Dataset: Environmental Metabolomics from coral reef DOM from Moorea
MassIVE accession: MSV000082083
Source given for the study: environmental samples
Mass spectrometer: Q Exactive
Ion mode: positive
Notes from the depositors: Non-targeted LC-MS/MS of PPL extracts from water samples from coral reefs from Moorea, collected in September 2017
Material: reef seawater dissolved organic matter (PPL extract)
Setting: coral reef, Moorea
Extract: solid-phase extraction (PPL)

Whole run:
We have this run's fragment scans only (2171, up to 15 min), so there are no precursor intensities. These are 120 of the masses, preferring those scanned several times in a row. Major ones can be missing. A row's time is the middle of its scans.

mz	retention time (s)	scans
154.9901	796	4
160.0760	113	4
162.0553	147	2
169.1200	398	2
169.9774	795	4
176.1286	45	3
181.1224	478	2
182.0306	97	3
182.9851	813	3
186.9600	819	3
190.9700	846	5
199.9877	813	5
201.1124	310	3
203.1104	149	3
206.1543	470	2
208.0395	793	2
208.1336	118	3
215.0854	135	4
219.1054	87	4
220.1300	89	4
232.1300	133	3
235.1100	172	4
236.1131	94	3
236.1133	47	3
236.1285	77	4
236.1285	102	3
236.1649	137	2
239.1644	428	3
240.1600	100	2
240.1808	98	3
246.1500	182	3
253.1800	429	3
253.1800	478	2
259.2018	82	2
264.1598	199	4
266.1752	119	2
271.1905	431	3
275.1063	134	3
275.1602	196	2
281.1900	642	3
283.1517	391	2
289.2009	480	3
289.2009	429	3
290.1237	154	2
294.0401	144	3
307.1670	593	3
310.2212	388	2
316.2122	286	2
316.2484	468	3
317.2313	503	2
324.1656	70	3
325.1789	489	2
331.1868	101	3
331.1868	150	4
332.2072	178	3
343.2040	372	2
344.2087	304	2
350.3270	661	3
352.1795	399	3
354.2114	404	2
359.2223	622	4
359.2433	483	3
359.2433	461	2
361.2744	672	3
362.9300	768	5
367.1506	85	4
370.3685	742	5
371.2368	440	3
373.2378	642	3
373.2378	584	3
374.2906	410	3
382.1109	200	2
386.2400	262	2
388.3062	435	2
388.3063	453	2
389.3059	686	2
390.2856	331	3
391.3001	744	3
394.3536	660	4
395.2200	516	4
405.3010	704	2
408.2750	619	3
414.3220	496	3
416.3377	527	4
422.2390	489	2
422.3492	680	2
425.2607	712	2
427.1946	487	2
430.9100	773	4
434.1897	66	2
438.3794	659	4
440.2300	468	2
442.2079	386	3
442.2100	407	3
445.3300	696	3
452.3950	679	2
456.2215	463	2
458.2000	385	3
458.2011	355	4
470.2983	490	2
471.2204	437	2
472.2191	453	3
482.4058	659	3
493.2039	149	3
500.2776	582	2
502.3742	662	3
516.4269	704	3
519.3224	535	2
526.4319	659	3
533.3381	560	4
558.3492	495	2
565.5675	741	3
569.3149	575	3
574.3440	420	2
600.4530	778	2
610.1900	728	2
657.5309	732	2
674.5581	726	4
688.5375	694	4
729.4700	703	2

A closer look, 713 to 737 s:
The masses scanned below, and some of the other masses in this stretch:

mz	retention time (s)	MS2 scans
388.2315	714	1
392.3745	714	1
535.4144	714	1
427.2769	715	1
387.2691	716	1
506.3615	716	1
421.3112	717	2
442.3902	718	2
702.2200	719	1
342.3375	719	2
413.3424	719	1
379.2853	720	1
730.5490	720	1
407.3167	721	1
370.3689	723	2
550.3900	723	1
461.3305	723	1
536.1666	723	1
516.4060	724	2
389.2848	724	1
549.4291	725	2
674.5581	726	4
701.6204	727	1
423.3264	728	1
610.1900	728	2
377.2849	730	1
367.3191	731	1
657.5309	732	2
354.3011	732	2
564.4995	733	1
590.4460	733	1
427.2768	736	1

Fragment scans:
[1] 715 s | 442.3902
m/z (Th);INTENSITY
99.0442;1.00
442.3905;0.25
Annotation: Ion formula C26H52NO4+; adduct and structure open.

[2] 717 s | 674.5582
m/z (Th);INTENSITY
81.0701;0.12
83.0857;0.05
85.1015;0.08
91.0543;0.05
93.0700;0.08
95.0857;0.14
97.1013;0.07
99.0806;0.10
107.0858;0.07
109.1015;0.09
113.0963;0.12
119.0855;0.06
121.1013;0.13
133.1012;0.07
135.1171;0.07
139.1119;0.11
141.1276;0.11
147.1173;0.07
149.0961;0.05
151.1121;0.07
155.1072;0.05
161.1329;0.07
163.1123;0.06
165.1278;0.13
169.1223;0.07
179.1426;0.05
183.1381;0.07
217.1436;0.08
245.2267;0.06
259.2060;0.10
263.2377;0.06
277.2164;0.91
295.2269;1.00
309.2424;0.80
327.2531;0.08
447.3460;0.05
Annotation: Likely formula C38H72O8 ([M+NH4]+, ion C38H76NO8+).

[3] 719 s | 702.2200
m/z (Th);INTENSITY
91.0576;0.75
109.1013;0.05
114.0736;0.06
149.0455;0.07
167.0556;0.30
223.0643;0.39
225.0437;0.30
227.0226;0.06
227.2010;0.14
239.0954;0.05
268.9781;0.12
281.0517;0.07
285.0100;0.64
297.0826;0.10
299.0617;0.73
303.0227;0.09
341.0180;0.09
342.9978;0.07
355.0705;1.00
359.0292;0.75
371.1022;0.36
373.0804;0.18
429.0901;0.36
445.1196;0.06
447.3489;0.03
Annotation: Likely siloxane background ion.

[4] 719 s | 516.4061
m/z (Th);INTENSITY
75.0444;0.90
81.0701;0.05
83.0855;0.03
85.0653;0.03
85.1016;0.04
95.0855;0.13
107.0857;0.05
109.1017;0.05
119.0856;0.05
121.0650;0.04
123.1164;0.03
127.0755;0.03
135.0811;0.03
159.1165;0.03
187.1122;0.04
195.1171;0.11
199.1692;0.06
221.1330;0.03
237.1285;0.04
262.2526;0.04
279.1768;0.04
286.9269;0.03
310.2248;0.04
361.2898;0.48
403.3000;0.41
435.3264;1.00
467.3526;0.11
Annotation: Fragments: 435.3264 C30H43O2+, 403.3000 C29H39O+, 75.0444 C3H7O2+. Tentative composition C32H54NO4+.

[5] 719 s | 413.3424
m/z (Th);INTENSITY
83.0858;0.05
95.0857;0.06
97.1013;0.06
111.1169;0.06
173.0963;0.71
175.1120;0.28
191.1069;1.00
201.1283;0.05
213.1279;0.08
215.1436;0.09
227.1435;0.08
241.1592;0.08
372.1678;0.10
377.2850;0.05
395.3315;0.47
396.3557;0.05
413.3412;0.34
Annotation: Fragments: 395.3315 C28H43O+, 191.1069 C12H15O2+, 173.0963 C12H13O+. Likely formula C28H44O2 ([M+H]+, ion C28H45O2+). Class: Steroids and steroid derivatives.
Chance of each structure for C28H44O2 [M+H]+:
CC(C)C(C)CCC(C)C1CCC2C3=C(CCC21C)C1(C)CCC(O)CC1=CC3=O (in silico), p=20%
not listed, p=80%

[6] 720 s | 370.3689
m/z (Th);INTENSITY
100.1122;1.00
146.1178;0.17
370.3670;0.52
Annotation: Fragment formulas: 146.1178 C7H16NO2+, 100.1122 C6H14N+. Likely formula C23H47NO2 ([M+H]+, ion C23H48NO2+).

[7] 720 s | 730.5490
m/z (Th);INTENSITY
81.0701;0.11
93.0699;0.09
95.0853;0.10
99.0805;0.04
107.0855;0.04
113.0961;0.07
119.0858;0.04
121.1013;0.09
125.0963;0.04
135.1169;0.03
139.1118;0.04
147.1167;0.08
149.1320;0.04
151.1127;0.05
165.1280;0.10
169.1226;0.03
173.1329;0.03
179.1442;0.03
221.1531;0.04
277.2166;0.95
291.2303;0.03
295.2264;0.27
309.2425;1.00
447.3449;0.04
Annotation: By mass alone: 165.1280 C11H17O+, 121.1013 C9H13+, 95.0853 C7H11+, 93.0699 C7H9+, 81.0701 C6H9+. Formula: undetermined. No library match.

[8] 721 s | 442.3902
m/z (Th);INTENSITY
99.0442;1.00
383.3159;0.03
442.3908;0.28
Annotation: Ion formula C26H52NO4+; adduct and structure open.

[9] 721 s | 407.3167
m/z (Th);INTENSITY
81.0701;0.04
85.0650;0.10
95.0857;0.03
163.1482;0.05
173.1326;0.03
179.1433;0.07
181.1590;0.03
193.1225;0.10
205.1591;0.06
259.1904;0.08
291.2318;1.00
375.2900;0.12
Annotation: Fragment formulas: 375.2900 C24H39O3+, 291.2318 C19H31O2+. Ion formula C25H43O4+; adduct and structure open.

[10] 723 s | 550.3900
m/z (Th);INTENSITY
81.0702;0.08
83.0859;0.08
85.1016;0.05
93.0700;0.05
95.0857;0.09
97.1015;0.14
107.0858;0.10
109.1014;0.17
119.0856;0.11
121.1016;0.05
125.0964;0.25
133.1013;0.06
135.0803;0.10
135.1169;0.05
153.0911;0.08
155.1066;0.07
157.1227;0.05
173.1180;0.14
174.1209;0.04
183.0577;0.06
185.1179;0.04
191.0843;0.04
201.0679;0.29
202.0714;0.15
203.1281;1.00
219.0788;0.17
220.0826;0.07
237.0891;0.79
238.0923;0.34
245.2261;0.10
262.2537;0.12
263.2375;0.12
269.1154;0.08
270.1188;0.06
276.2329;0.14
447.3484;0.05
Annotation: By mass alone: 173.1180 C9H17O3+, 125.0964 C8H13O+, 119.0856 C9H11+, 109.1014 C8H13+, 97.1015 C7H13+. Formula: undetermined. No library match.

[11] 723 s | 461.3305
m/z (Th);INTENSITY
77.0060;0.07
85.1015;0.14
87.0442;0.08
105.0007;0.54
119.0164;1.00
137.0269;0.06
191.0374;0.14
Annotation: Fragment formulas: 191.0374 C7H11O4S+, 119.0164 C4H7O2S+, 105.0007 C3H5O2S+. Tentative composition C25H49O5S+.

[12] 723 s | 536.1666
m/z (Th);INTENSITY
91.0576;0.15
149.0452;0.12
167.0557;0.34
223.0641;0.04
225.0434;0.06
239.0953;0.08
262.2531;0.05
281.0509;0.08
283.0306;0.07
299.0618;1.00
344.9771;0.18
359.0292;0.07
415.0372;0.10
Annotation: Likely siloxane background ion.

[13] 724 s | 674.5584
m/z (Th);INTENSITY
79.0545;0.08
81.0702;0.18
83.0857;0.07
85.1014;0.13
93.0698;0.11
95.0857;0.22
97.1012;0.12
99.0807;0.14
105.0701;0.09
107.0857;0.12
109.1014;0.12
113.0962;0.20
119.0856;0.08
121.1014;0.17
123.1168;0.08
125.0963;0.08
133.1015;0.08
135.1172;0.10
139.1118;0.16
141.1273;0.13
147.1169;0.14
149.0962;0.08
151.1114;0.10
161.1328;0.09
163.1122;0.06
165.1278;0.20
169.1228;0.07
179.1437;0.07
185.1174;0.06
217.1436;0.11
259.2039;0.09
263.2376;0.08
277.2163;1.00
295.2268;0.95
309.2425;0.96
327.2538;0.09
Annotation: Likely formula C38H72O8 ([M+NH4]+, ion C38H76NO8+).

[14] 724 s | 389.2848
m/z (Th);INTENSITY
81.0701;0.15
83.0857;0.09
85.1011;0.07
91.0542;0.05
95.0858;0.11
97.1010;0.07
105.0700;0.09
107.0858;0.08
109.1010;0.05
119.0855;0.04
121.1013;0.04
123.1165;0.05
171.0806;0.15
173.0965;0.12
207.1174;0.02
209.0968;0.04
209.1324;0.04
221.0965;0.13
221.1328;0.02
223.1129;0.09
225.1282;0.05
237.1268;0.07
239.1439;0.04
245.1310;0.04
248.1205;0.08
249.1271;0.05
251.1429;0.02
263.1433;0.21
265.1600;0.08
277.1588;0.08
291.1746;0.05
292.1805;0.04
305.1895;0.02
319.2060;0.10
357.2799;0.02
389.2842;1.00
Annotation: Tentative formulas, best first: C28H37O+, score 0.90. Assuming C28H37O+: peaks explained: 263.1433 C19H19O+, 171.0806 C12H11O+. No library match.

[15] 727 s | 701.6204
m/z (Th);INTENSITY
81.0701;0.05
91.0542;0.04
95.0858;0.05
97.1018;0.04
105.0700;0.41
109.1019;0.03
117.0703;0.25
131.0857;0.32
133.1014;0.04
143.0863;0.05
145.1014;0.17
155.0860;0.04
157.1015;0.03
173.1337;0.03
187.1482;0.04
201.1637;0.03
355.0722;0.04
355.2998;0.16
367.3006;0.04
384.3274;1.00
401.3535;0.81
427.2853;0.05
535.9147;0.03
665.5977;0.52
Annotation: Neutral losses: 2 H2O to 665.5977. Fragment formulas: 665.5977 C44H77N2O2+, 401.3535 C26H45N2O+, 384.3274 C26H42NO+, 105.0700 C8H9+. Tentatively CCCCCCC(O)CCCCCCCCCCC(=O)NCc1cccc(CNC(=O)CCCCCCCCCCC(O)CCCCCC)c1 or a related isomer (C44H80N2O4, [M+H]+). Class: Fatty Acyls.

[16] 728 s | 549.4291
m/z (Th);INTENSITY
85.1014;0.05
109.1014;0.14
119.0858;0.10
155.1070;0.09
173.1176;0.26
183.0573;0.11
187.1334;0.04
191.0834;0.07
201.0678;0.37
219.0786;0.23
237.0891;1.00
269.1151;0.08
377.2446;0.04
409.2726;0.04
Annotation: By mass alone: 173.1176 C9H17O3+, 155.1070 C9H15O2+, 119.0858 C9H11+, 109.1014 C8H13+, 85.1014 C6H13+. Tentative formulas, best first: C30H62O6P+, score 0.43; C35H58NaO3+, score 0.10. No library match.

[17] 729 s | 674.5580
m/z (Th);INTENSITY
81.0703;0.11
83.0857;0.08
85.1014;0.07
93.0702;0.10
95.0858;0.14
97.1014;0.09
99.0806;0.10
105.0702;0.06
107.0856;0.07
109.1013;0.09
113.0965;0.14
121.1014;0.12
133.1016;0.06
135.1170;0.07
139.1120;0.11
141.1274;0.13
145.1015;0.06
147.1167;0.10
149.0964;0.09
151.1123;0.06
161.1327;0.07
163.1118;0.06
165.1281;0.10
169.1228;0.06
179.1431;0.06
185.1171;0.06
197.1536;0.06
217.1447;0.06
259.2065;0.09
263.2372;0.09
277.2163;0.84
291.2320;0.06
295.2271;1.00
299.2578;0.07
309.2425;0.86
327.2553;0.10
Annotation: Assigned ions: 309.2425 C19H33O3+, 295.2271 C18H31O3+. Likely formula C38H72O8 ([M+NH4]+, ion C38H76NO8+).

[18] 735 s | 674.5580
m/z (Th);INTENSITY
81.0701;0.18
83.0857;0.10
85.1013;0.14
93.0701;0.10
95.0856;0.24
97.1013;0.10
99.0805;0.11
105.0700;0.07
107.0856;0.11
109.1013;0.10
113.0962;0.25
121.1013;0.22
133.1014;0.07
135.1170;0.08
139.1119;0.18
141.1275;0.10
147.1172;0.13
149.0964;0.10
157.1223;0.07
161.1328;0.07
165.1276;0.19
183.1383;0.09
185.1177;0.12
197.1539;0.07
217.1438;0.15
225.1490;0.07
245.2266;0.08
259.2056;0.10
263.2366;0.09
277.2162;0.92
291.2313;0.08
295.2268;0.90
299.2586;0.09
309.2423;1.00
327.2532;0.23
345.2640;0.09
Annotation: Assigned product ions: 309.2423 C19H33O3+, 277.2162 C18H29O2+. Likely formula C38H72O8 ([M+NH4]+, ion C38H76NO8+).

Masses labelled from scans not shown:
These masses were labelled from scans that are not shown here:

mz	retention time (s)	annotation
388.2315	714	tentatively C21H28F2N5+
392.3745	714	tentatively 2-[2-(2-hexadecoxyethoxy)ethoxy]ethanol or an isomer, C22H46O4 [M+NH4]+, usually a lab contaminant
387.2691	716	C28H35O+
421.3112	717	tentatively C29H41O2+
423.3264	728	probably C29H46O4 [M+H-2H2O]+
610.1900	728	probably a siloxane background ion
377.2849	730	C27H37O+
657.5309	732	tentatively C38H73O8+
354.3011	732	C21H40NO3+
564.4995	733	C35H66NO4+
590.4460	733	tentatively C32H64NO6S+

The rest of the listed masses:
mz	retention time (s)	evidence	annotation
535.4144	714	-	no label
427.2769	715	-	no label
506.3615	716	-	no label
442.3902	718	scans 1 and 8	C26H52NO4+
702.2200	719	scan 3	probably a siloxane background ion
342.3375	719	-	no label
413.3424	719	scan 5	probably C28H44O2 [M+H]+
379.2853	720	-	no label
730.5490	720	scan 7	no label
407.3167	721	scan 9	C25H43O4+
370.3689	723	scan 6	probably C23H47NO2 [M+H]+
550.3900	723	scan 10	no label
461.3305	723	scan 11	tentatively C25H49O5S+
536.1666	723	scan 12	probably a siloxane background ion
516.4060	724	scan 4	tentatively C32H54NO4+
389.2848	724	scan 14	no label
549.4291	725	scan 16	no label
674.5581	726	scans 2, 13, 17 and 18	probably C38H72O8 [M+NH4]+
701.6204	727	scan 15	tentatively CCCCCCC(O)CCCCCCCCCCC(=O)NCc1cccc(CNC(=O)CCCCCCCCCCC(O)CCCCCC)c1 or an isomer, C44H80N2O4 [M+H]+, usually a lab contaminant
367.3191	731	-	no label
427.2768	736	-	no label